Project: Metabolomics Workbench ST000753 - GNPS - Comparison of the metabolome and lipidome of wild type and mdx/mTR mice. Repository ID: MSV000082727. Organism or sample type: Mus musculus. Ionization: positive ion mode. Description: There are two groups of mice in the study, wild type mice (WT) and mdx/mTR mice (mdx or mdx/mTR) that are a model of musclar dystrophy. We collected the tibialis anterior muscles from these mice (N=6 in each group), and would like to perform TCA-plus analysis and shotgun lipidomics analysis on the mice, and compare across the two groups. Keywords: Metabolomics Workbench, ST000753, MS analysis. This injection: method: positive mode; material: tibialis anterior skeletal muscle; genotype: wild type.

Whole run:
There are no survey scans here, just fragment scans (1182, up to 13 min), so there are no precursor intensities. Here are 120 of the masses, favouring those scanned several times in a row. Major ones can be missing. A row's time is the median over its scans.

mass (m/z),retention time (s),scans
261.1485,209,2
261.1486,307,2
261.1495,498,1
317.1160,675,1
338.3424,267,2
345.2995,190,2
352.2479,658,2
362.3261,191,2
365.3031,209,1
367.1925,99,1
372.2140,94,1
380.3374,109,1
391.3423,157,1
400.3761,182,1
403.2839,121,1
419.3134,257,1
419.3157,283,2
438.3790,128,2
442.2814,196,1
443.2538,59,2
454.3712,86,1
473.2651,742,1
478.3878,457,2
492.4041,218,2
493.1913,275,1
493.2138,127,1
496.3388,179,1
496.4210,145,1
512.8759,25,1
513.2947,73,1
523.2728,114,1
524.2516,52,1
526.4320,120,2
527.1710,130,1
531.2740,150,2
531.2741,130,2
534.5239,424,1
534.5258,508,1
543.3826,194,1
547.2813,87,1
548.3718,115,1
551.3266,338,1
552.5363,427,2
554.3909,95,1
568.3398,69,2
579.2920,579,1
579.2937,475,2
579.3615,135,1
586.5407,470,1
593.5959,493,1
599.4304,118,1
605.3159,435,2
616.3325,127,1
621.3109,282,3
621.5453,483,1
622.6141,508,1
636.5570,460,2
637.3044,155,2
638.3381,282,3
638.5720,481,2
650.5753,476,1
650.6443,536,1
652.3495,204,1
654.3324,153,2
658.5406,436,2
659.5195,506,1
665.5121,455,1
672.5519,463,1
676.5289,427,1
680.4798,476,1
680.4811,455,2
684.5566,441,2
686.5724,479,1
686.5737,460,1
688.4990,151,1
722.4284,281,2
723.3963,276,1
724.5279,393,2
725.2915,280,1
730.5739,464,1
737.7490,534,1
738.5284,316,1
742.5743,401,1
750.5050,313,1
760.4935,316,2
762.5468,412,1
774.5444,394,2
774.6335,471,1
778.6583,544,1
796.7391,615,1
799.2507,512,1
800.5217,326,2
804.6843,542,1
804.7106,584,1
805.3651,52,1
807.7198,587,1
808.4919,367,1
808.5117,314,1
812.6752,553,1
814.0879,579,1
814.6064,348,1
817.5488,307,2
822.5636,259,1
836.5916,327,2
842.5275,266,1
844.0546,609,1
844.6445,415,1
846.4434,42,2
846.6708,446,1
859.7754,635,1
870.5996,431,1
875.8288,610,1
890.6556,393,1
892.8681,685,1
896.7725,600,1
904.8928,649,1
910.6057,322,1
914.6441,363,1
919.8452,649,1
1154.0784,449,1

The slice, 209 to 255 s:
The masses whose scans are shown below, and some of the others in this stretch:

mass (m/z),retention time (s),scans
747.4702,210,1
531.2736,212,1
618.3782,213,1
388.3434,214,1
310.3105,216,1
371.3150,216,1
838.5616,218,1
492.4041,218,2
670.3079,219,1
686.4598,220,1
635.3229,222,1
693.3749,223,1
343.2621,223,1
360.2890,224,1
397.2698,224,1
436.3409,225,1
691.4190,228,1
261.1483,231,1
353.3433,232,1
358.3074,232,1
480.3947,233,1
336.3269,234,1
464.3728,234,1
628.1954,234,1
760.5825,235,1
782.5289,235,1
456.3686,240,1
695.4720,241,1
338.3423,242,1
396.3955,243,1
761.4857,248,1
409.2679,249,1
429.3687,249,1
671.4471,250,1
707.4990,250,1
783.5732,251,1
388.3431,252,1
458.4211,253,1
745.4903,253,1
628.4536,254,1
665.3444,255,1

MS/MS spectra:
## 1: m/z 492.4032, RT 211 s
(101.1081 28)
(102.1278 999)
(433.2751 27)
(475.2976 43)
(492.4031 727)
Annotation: Ion formula probably C30H54NO4+.

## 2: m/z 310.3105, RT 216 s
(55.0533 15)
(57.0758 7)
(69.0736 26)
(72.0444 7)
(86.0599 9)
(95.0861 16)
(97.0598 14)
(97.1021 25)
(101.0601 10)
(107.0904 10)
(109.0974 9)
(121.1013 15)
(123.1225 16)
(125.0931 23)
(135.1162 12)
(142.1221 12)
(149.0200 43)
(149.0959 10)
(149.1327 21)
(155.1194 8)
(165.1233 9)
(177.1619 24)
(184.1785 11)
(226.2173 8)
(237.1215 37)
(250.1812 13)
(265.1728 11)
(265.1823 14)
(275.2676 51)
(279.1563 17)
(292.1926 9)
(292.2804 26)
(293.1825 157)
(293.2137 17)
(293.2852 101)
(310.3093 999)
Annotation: Ion formula probably C20H40NO+.

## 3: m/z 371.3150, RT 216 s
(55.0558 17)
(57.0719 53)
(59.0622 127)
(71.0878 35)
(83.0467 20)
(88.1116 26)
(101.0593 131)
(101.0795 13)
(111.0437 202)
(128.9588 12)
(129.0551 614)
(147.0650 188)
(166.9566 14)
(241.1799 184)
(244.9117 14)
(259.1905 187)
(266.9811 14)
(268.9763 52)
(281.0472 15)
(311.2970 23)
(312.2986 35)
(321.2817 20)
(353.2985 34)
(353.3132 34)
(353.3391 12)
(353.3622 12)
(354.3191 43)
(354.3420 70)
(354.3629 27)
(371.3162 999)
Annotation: [M+H]+ of C22H42O4; best candidate, uncertain: Di(2-ethylhexyl) adipate, CCCCC(CC)COC(=O)CCCCC(=O)OCC(CC)CCCC.
Possible structures for C22H42O4 [M+H]+ (probability):
- Di(2-ethylhexyl) adipate, CCCCC(CC)COC(=O)CCCCC(=O)OCC(CC)CCCC: 0.56
- Dioctyl adipate, CCCCCCCCOC(=O)CCCCC(=O)OCCCCCCCC: 0.12
- bis(6-methylheptyl) hexanedioate, CC(C)CCCCCOC(=O)CCCCC(=O)OCCCCCC(C)C: 0.04
- something else: 0.28
Fragment ions:
- 371.3162 C22H43O4+ (precursor)
- 259.1905 C14H27O4+
- 241.1799 C14H25O3+
- 147.0650 C6H11O4+
- 129.0551 C6H9O3+
- 111.0437 C6H7O2+
- 101.0593 C5H9O2+

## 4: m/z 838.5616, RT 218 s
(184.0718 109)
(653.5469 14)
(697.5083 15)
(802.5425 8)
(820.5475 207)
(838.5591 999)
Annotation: Probably PC 38:6;O2, C46H80NO10P, as [M+H]+.
Fragment ions:
- 838.5591 C46H81NO10P+ (precursor)
- 820.5475 C46H79NO9P+ (H2O lost)

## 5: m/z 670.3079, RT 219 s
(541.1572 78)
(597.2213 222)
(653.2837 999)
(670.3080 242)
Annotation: Formula candidates: C32H48NO14+, score 0.78. If right, neutral C32H44O14, [M+NH4]+. Under C32H48NO14+: assigned ions: 653.2837 C32H45O14+, 597.2213 C28H37O14+, 541.1572 C24H29O14+.

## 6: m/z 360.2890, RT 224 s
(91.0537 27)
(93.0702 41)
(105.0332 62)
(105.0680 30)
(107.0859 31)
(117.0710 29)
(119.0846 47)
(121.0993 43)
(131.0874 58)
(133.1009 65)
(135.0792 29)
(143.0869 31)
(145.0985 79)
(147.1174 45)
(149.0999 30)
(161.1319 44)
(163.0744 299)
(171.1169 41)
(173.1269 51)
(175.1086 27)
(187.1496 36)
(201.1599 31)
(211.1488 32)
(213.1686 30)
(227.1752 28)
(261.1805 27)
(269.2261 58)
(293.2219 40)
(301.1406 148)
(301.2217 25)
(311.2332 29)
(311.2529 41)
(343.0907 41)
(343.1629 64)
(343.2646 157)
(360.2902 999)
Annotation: The ion is C23H38NO2+.
Fragment ions:
- 360.2902 C23H38NO2+ (precursor)
- 343.2646 C23H35O2+ (NH3 lost)
- 269.2261 C20H29+ (C3H9NO2 lost)
- 171.1169 C13H15+
- 163.0744 C10H11O2+
- 161.1319 C12H17+
- 147.1174 C11H15+
- 133.1009 C10H13+
- 119.0846 C9H11+
- 107.0859 C8H11+
- 105.0332 C7H5O+
- 93.0702 C7H9+
- 91.0537 C7H7+

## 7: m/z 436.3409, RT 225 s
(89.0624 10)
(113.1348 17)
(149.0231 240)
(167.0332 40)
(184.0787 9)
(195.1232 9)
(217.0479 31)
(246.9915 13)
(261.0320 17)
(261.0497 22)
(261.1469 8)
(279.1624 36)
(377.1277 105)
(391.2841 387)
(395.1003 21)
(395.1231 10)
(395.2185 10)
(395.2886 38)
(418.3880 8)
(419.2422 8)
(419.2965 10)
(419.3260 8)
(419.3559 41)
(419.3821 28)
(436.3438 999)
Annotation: C26H46NO4+; most likely C26H42O4 as [M+NH4]+. No structure assigned. This scan alone may not settle the call.
Fragment ions:
- 436.3438 C26H46NO4+ (precursor)
- 391.2841 C24H39O4+ (C2H7N lost)
- 167.0332 C8H7O4+
- 149.0231 C8H5O3+

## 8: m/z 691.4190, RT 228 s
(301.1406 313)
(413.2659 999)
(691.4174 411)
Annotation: Ion formula probably C40H60NaO8+. This scan alone may not settle the call.
Fragment ions:
- 691.4174 C40H60NaO8+ (precursor)
- 413.2659 C24H38NaO4+
- 301.1406 C16H22NaO4+

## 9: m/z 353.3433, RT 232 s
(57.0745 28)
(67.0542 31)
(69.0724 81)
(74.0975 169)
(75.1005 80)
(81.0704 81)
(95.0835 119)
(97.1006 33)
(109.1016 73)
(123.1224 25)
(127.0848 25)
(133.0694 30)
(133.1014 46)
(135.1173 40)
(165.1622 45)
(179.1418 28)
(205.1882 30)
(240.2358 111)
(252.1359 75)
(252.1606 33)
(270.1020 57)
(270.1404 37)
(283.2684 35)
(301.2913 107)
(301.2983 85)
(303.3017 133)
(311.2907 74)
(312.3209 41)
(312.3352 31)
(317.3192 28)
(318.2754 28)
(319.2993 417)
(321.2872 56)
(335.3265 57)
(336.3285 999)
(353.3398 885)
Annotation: Ion formula probably C23H45O2+. This spectrum alone may not be enough to confirm it.

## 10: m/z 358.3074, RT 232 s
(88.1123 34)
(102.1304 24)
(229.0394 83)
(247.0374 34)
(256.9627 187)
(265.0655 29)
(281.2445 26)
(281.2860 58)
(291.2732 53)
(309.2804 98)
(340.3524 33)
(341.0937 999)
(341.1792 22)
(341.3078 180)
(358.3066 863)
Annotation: Ion formula probably C22H41NNaO+. Another ion of the same compound would help confirm this.

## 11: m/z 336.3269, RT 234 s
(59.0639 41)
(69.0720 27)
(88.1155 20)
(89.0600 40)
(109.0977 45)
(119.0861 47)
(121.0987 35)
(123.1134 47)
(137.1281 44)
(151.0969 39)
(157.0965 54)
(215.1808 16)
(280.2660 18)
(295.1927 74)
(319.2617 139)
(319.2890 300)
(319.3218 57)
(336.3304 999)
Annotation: Small ions: 119.0861 C9H11+, 89.0600 C4H9O2+.

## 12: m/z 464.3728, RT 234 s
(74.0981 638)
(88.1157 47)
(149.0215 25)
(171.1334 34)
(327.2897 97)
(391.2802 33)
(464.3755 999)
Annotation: Ion formula probably C28H50NO4+. This scan alone may not settle the call.

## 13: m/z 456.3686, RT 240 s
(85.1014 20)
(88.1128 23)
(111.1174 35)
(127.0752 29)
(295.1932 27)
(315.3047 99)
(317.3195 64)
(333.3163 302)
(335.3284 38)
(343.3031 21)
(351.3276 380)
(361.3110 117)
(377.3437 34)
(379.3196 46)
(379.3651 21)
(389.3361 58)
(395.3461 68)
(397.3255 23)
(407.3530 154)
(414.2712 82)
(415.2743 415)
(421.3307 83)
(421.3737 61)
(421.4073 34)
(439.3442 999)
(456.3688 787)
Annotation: C26H50NO5+; most likely C26H46O5 as [M+NH4]+. No structure assigned.
Possible structures for C26H46O5 [M+NH4]+ (probability):
- CCCCCCCCCCCCCCCCCC=C1CC(CO)(COC(C)=O)OC1=O: 0.23
- something else: 0.77
Fragment ions:
- 456.3688 C26H50NO5+ (precursor)
- 439.3442 C26H47O5+ (NH3 lost)
- 421.3307 C26H45O4+ (H2O + NH3 lost)
- 379.3196 C24H43O3+ (C2H7NO2 lost)
- 361.3110 C24H41O2+
- 351.3276 C23H43O2+
- 333.3163 C23H41O+
- 317.3195 C23H41+
- 315.3047 C23H39+

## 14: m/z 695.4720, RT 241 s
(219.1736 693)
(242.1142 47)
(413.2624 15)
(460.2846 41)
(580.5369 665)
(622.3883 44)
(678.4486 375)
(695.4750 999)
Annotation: Ion formula probably C40H63N4O6+.
Fragment ions:
- 695.4750 C40H63N4O6+ (precursor)
- 678.4486 C40H60N3O6+ (NH3 lost)
- 622.3883 C36H52N3O6+ (C4H11N lost)
- 460.2846 C30H38NO3+
- 242.1142 C10H16N3O4+
- 219.1736 C15H23O+

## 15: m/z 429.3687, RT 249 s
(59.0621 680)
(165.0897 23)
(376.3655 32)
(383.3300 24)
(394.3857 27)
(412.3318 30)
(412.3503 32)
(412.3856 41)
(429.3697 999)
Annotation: The ion is C24H49N2O4+. Another ion of the same compound would help confirm this.

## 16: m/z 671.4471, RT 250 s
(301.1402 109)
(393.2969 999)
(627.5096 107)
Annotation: Ion formula probably C38H64NaO8+.
Fragment ions:
- 393.2969 C22H42NaO4+
- 301.1402 C16H22NaO4+

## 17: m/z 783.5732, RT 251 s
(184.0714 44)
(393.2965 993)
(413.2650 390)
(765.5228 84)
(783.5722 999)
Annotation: C46H80NaO8+; most likely C46H80O8 as [M+Na]+. No structure assigned.
Fragment ions:
- 783.5722 C46H80NaO8+ (precursor)
- 413.2650 C24H38NaO4+
- 393.2965 C22H42NaO4+

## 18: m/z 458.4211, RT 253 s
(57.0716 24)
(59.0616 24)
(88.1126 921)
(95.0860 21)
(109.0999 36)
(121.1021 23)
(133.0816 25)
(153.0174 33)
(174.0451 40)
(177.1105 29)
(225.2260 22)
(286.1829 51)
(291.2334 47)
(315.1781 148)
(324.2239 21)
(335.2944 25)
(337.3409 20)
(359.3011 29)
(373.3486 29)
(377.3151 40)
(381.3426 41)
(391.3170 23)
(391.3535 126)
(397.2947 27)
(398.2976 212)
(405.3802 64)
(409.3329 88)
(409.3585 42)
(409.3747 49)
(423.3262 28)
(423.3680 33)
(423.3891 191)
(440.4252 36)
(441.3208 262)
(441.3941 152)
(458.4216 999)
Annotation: Ion formula probably C27H56NO4+.
Possible structures for C27H52O4 [M+NH4]+ (probability):
- heptacosanedioic acid, O=C(O)CCCCCCCCCCCCCCCCCCCCCCCCCC(=O)O: 0.07
- something else: 0.93
Fragment ions:
- 458.4216 C27H56NO4+ (precursor)
- 441.3941 C27H53O4+ (NH3 lost)
- 88.1126 C5H14N+

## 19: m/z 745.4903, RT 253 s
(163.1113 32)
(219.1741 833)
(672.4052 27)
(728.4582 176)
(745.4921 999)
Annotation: [M+NH4]+ of C44H61N3O6; best candidate, uncertain: CC(C)(C)c1cc(Cn2c(=O)n(Cc3cc(C(C)(C)C)c(O)c(C(C)(C)C)c3)c(=O)n(Cc3cc(C(C)(C)C)c(O)c(C(C)(C)C)c3)c2=O)ccc1O.
Possible structures for C44H61N3O6 [M+NH4]+ (probability):
- CC(C)(C)c1cc(Cn2c(=O)n(Cc3cc(C(C)(C)C)c(O)c(C(C)(C)C)c3)c(=O)n(Cc3cc(C(C)(C)C)c(O)c(C(C)(C)C)c3)c2=O)ccc1O: 0.67
- something else: 0.33
Fragment ions:
- 745.4921 C44H65N4O6+ (precursor)
- 219.1741 C15H23O+

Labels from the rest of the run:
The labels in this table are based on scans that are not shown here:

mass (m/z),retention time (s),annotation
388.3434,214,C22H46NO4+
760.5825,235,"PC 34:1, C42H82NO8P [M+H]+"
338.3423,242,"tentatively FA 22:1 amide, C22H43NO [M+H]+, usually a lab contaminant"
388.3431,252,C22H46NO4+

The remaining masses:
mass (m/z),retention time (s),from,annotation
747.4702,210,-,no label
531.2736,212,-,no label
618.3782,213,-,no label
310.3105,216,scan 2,tentatively C20H40NO+
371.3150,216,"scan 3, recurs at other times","tentatively Di(2-ethylhexyl) adipate, C22H42O4 [M+H]+, usually a lab contaminant (perhaps background, or a peak's tail)"
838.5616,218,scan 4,"likely PC 38:6;O2, C46H80NO10P [M+H]+"
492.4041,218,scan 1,tentatively C30H54NO4+
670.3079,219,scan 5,no label
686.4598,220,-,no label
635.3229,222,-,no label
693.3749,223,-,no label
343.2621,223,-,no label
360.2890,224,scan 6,C23H38NO2+
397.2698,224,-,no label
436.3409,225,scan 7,probably C26H42O4 [M+NH4]+
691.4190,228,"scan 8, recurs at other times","tentatively C40H60NaO8+ (perhaps background, or a peak's tail)"
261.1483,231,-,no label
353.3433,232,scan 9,tentatively C23H45O2+
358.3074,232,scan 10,tentatively C22H41NNaO+
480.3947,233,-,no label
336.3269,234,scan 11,no label
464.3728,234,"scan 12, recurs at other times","tentatively C28H50NO4+ (perhaps background, or a peak's tail)"
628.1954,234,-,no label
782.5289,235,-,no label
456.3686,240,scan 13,probably C26H46O5 [M+NH4]+
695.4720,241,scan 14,tentatively C40H63N4O6+
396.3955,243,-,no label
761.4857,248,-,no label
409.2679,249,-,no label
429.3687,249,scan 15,probably C24H49N2O4+
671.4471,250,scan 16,tentatively C38H64NaO8+
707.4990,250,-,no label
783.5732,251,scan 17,probably C46H80O8 [M+Na]+
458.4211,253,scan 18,tentatively C27H56NO4+
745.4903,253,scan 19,"tentatively CC(C)(C)c1cc(Cn2c(=O)n(Cc3cc(C(C)(C)C)c(O)c(C(C)(C)C)c3)c(=O)n(Cc3cc(C(C)(C)C)c(O)c(C(C)(C)C)c3)c2=O)ccc1O, C44H61N3O6 [M+NH4]+, usually a lab contaminant"
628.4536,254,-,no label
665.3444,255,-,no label